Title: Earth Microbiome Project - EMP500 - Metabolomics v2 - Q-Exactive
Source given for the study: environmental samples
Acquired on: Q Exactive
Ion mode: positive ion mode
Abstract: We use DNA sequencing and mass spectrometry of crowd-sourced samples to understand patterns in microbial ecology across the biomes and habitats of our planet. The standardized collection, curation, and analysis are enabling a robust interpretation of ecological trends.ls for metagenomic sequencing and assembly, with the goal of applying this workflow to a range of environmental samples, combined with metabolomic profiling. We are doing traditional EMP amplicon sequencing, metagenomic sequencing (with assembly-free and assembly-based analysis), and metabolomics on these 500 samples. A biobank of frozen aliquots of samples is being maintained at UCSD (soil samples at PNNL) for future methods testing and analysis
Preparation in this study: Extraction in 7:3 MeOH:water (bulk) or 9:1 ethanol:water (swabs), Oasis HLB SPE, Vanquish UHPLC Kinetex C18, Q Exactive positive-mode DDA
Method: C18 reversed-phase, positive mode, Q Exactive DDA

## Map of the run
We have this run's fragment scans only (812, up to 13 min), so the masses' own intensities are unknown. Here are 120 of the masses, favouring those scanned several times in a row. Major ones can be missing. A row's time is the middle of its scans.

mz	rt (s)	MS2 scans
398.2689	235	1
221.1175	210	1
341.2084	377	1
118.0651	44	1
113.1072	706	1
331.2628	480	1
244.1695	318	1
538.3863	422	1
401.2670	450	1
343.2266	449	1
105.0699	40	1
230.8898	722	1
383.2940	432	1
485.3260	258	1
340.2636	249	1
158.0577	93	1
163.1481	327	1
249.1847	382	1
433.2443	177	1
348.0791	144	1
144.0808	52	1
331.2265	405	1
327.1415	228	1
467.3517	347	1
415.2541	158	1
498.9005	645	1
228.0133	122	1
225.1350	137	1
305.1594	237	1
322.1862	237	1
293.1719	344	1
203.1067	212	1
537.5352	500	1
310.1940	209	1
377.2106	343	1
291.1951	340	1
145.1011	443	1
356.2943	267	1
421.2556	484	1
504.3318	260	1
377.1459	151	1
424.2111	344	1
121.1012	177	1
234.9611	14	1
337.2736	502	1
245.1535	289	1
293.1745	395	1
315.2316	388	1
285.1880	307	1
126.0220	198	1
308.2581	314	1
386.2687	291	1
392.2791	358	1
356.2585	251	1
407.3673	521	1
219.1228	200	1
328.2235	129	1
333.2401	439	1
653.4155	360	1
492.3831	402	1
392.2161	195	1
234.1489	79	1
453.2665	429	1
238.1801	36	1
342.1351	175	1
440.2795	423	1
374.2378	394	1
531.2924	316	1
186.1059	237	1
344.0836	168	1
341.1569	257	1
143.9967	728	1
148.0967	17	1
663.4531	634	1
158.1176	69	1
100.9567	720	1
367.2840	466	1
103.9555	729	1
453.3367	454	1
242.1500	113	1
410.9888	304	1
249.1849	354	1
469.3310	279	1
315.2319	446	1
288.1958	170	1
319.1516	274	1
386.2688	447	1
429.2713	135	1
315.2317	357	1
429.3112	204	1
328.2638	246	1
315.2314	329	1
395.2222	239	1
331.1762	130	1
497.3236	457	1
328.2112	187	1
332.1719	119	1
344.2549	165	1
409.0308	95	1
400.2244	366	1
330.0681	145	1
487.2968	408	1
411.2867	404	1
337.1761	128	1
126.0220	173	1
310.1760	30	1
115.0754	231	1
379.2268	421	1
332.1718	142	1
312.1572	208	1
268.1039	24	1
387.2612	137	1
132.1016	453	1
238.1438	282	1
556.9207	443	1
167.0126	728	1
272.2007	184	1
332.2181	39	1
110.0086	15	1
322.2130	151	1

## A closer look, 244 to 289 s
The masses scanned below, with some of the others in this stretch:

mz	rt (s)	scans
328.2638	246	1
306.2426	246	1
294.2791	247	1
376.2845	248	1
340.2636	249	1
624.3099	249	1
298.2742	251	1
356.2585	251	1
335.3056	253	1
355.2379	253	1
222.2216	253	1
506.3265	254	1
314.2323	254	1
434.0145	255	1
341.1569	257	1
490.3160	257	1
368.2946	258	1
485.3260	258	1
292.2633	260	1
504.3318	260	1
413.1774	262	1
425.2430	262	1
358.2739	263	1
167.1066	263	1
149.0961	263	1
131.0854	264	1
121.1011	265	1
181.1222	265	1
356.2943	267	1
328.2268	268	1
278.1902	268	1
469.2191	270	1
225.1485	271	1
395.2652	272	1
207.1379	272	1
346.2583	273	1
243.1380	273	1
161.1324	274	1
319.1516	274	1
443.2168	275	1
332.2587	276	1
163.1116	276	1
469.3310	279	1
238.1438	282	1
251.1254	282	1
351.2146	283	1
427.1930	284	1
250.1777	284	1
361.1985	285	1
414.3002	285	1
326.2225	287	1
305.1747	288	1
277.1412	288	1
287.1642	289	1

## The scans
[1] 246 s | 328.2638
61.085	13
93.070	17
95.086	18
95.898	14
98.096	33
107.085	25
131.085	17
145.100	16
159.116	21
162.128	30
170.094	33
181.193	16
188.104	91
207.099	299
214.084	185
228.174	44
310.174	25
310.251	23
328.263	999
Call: Small ions: 162.128 C11H16N+, 107.085 C8H11+, 98.096 C6H12N+, 95.086 C7H11+, 93.070 C7H9+. No confident formula. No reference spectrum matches.

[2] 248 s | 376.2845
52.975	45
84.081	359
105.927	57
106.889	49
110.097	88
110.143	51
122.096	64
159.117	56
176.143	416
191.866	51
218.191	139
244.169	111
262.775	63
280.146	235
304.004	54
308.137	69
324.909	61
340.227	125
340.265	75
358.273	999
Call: The ion is C23H38NO3+.
Candidates for C23H37NO3 [M+H]+, with the chance of each: COC(=O)CCC12C3CCCC4(O)C3CC3CN4C1C(C(C)C)CCC32C, p=11%; calyciphylline O, COC(=O)CCC12C3NC4C(C(O)CC45CCCC51)C2(C)CCC3C(C)C, p=3%; none of these, p=86%

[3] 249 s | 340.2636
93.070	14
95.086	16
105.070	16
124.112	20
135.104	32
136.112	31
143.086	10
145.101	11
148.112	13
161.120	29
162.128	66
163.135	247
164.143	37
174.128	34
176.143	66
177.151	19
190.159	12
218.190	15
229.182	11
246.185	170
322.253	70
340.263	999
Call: Fragment formulas: 322.253 C23H32N+, 246.185 C16H24NO+. C23H34NO+; most likely C23H33NO as [M+H]+. No structure assigned.

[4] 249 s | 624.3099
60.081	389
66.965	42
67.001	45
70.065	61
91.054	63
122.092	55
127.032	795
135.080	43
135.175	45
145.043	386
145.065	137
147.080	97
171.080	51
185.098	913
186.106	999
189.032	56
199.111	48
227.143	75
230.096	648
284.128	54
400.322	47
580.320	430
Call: Precursor loses CO2 to 580.320. Small ions: 91.054 C7H7+, 70.065 C4H8N+, 60.081 C3H10N+. Candidate ion formulas, none certain: C34H46N3O6S+ 0.11. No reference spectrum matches.

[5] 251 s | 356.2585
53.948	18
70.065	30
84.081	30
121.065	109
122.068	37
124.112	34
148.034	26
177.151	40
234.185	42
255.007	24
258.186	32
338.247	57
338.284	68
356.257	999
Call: Precursor loses H2O to 338.247. Assigned product ions: 338.247 C23H32NO+, 234.185 C15H24NO+, 124.112 C8H14N+, 121.065 C8H9O+. Tentative composition C23H34NO2+.
Candidates for C23H33NO2 [M+H]+, with the chance of each: COc1ccc(CNCCC(c2ccc(OC(C)C)cc2)C(C)C)cc1, p=16%; 4-methoxy-N-[(4-methoxyphenyl)methyl]-N-octylaniline, CCCCCCCCN(Cc1ccc(OC)cc1)c1ccc(OC)cc1, p=7%; 3-methoxy-N-[(4-methoxyphenyl)methyl]-N-octylaniline, CCCCCCCCN(Cc1ccc(OC)cc1)c1cccc(OC)c1, p=6%; none of these, p=71%

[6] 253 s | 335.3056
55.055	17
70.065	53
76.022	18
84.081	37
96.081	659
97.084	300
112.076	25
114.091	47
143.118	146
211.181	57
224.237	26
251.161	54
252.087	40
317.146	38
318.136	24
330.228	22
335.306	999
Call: Tentative composition C21H39N2O+. This ion alone may not settle the call.

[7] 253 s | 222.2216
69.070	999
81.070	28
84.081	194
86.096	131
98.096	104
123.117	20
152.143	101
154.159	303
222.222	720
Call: C15H28N+; most likely C15H27N as [M+H]+. No structure assigned. Class: Organonitrogen compounds.
Candidates for C15H27N [M+H]+, with the chance of each: 3-methyl-N,N-bis(3-methylbut-2-enyl)but-2-en-1-amine, CC(C)=CCN(CC=C(C)C)CC=C(C)C, p=34%; none of these, p=66%

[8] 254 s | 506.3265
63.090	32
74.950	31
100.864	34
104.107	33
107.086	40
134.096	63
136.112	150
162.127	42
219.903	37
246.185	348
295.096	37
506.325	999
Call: C32H44NO4+; most likely C32H43NO4 as [M+H]+. No structure assigned.

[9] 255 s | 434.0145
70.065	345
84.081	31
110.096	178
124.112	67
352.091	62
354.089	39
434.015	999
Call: Small ions: 124.112 C8H14N+, 110.096 C7H12N+, 84.081 C5H10N+, 70.065 C4H8N+. Often a marker: 70.065 (proline immonium); isomers are possible. No confident formula. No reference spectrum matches.

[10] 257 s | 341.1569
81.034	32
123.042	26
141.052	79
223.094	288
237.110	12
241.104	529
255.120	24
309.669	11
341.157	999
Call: C15H26NaO7+; most likely C15H26O7 as [M+Na]+. No structure assigned.

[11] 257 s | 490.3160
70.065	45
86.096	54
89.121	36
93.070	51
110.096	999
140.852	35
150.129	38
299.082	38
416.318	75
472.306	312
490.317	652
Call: The ion is C28H44NO6+.

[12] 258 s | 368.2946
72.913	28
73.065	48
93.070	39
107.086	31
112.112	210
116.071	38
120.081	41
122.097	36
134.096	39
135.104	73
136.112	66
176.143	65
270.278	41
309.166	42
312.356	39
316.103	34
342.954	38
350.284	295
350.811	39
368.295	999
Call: Tentative composition C25H38NO+.

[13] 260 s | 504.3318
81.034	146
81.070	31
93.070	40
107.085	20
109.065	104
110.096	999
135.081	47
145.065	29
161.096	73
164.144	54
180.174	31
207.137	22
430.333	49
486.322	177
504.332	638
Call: The ion is C29H46NO6+.

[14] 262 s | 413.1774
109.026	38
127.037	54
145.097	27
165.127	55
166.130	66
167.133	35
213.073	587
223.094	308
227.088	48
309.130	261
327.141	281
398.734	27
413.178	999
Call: Tentative composition C18H30NaO9+.
Candidates for C18H30O9 [M+Na]+, with the chance of each: CCCCOC(=O)CC(O)(CC(=O)OCCCC)C(=O)OCC(=O)OCC, p=13%; none of these, p=87%

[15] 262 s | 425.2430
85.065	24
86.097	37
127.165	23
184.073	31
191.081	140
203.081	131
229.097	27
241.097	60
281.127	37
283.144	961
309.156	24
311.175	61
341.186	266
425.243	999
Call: Assigned ions: 341.186 C20H25N2O3+, 283.144 C17H19N2O2+. C25H33N2O4+; most likely C25H32N2O4 as [M+H]+. No structure assigned.

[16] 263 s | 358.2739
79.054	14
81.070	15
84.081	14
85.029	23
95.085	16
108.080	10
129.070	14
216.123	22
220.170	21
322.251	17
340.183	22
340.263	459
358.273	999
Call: Peaks explained: 340.263 C23H34NO+, 220.170 C14H22NO+, 85.029 C4H5O2+. The ion is C23H36NO2+.

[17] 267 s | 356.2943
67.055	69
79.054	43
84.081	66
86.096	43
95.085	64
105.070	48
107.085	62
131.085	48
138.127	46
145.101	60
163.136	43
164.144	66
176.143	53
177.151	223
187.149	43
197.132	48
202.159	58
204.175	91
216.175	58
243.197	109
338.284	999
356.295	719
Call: The ion is C24H38NO+.
Candidates for C24H37NO [M+H]+, with the chance of each: CC12CCC(N3CCCCC3)=CC1=CCC1C2CCC2(C)C(O)CCC12, p=11%; CC12CCC(N3CCCC3)=CC1=CCC1C2CCC2(C)C1CCC2(C)O, p=9%; CC1C=C2CC(O)CCC2(C)C2CCC3(C)C(N4CCCC4)=CCC3C12, p=5%; none of these, p=75%

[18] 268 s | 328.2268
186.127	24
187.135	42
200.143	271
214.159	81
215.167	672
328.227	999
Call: Fragments: 214.159 C15H20N+, 200.143 C14H18N+. The ion is C21H30NO2+.

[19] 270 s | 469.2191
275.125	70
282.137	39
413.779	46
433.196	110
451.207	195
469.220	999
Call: Tentative composition C25H34NaO7+. This ion alone may not settle the call.

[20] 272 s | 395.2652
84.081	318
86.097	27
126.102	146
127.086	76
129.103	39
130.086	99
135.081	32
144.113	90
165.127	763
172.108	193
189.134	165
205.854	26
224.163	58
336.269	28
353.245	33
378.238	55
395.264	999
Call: C20H35N4O4+; most likely C20H34N4O4 as [M+H]+. No structure assigned.

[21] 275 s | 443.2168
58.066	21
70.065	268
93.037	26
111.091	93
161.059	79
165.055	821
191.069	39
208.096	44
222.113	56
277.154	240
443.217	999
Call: The ion is C24H31N2O6+.

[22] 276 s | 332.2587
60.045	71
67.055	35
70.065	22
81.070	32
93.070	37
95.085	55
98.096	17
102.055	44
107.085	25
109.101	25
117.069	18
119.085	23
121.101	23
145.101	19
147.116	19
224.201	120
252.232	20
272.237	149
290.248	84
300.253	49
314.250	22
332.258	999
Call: The ion is C21H34NO2+.

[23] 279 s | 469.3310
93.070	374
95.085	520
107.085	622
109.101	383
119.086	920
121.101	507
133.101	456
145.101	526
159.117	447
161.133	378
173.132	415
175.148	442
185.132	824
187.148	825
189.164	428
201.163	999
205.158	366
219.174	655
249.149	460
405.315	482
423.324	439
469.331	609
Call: Peaks explained: 219.174 C15H23O+, 201.163 C15H21+, 187.148 C14H19+, 185.132 C14H17+, 119.086 C9H11+, 107.085 C8H11+. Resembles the [M+H-H2O]+ spectrum of Asiatic Acid (CC1CCC2(C(=O)O)CCC3(C)C(=CCC4C5(C)CC(O)C(O)C(C)(CO)C5CCC43C)C2C1C, m/z 471.3469); the precursor differs by -H2. That gives C30H45O4+. The scaffold is a hypothesis.

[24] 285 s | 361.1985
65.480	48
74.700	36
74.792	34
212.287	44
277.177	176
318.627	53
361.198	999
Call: Tentative composition C19H30NaO5+. This ion alone may not settle the call.

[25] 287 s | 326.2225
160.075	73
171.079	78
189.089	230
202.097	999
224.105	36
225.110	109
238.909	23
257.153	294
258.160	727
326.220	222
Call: C20H28N3O+; most likely C20H27N3O as [M+H]+. No structure assigned.

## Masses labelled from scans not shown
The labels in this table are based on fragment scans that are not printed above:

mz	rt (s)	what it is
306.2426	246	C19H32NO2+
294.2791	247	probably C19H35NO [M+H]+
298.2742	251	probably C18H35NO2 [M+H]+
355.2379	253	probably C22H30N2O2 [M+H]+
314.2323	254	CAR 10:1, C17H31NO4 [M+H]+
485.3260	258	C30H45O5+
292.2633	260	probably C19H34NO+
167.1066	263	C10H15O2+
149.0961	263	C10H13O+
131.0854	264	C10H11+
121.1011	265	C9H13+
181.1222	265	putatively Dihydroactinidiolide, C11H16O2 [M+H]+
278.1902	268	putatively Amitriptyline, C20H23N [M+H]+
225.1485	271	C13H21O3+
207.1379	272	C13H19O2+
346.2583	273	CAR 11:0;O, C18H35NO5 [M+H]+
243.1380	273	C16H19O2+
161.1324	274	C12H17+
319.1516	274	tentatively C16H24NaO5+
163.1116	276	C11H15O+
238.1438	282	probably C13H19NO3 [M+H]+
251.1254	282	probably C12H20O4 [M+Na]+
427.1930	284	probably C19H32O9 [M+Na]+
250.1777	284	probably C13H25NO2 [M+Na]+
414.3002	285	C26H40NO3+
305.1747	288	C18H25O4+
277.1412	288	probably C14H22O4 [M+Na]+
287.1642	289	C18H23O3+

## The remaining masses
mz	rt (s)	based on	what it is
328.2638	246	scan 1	no label
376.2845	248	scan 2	C23H38NO3+
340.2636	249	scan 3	probably C23H33NO [M+H]+
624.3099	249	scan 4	no label
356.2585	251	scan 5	tentatively C23H34NO2+
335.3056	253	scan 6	tentatively C21H39N2O+
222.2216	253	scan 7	probably C15H27N [M+H]+
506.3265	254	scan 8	probably C32H43NO4 [M+H]+
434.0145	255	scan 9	no label
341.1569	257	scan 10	probably C15H26O7 [M+Na]+
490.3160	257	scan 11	C28H44NO6+
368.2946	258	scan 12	tentatively C25H38NO+
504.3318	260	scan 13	C29H46NO6+
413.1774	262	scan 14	tentatively C18H30NaO9+
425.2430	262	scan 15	probably C25H32N2O4 [M+H]+
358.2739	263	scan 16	C23H36NO2+
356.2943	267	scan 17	C24H38NO+
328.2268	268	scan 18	C21H30NO2+
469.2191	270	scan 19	tentatively C25H34NaO7+
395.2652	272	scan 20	probably C20H34N4O4 [M+H]+
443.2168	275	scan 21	C24H31N2O6+
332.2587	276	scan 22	C21H34NO2+
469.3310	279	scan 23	C30H45O4+
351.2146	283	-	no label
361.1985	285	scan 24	tentatively C19H30NaO5+
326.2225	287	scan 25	probably C20H27N3O [M+H]+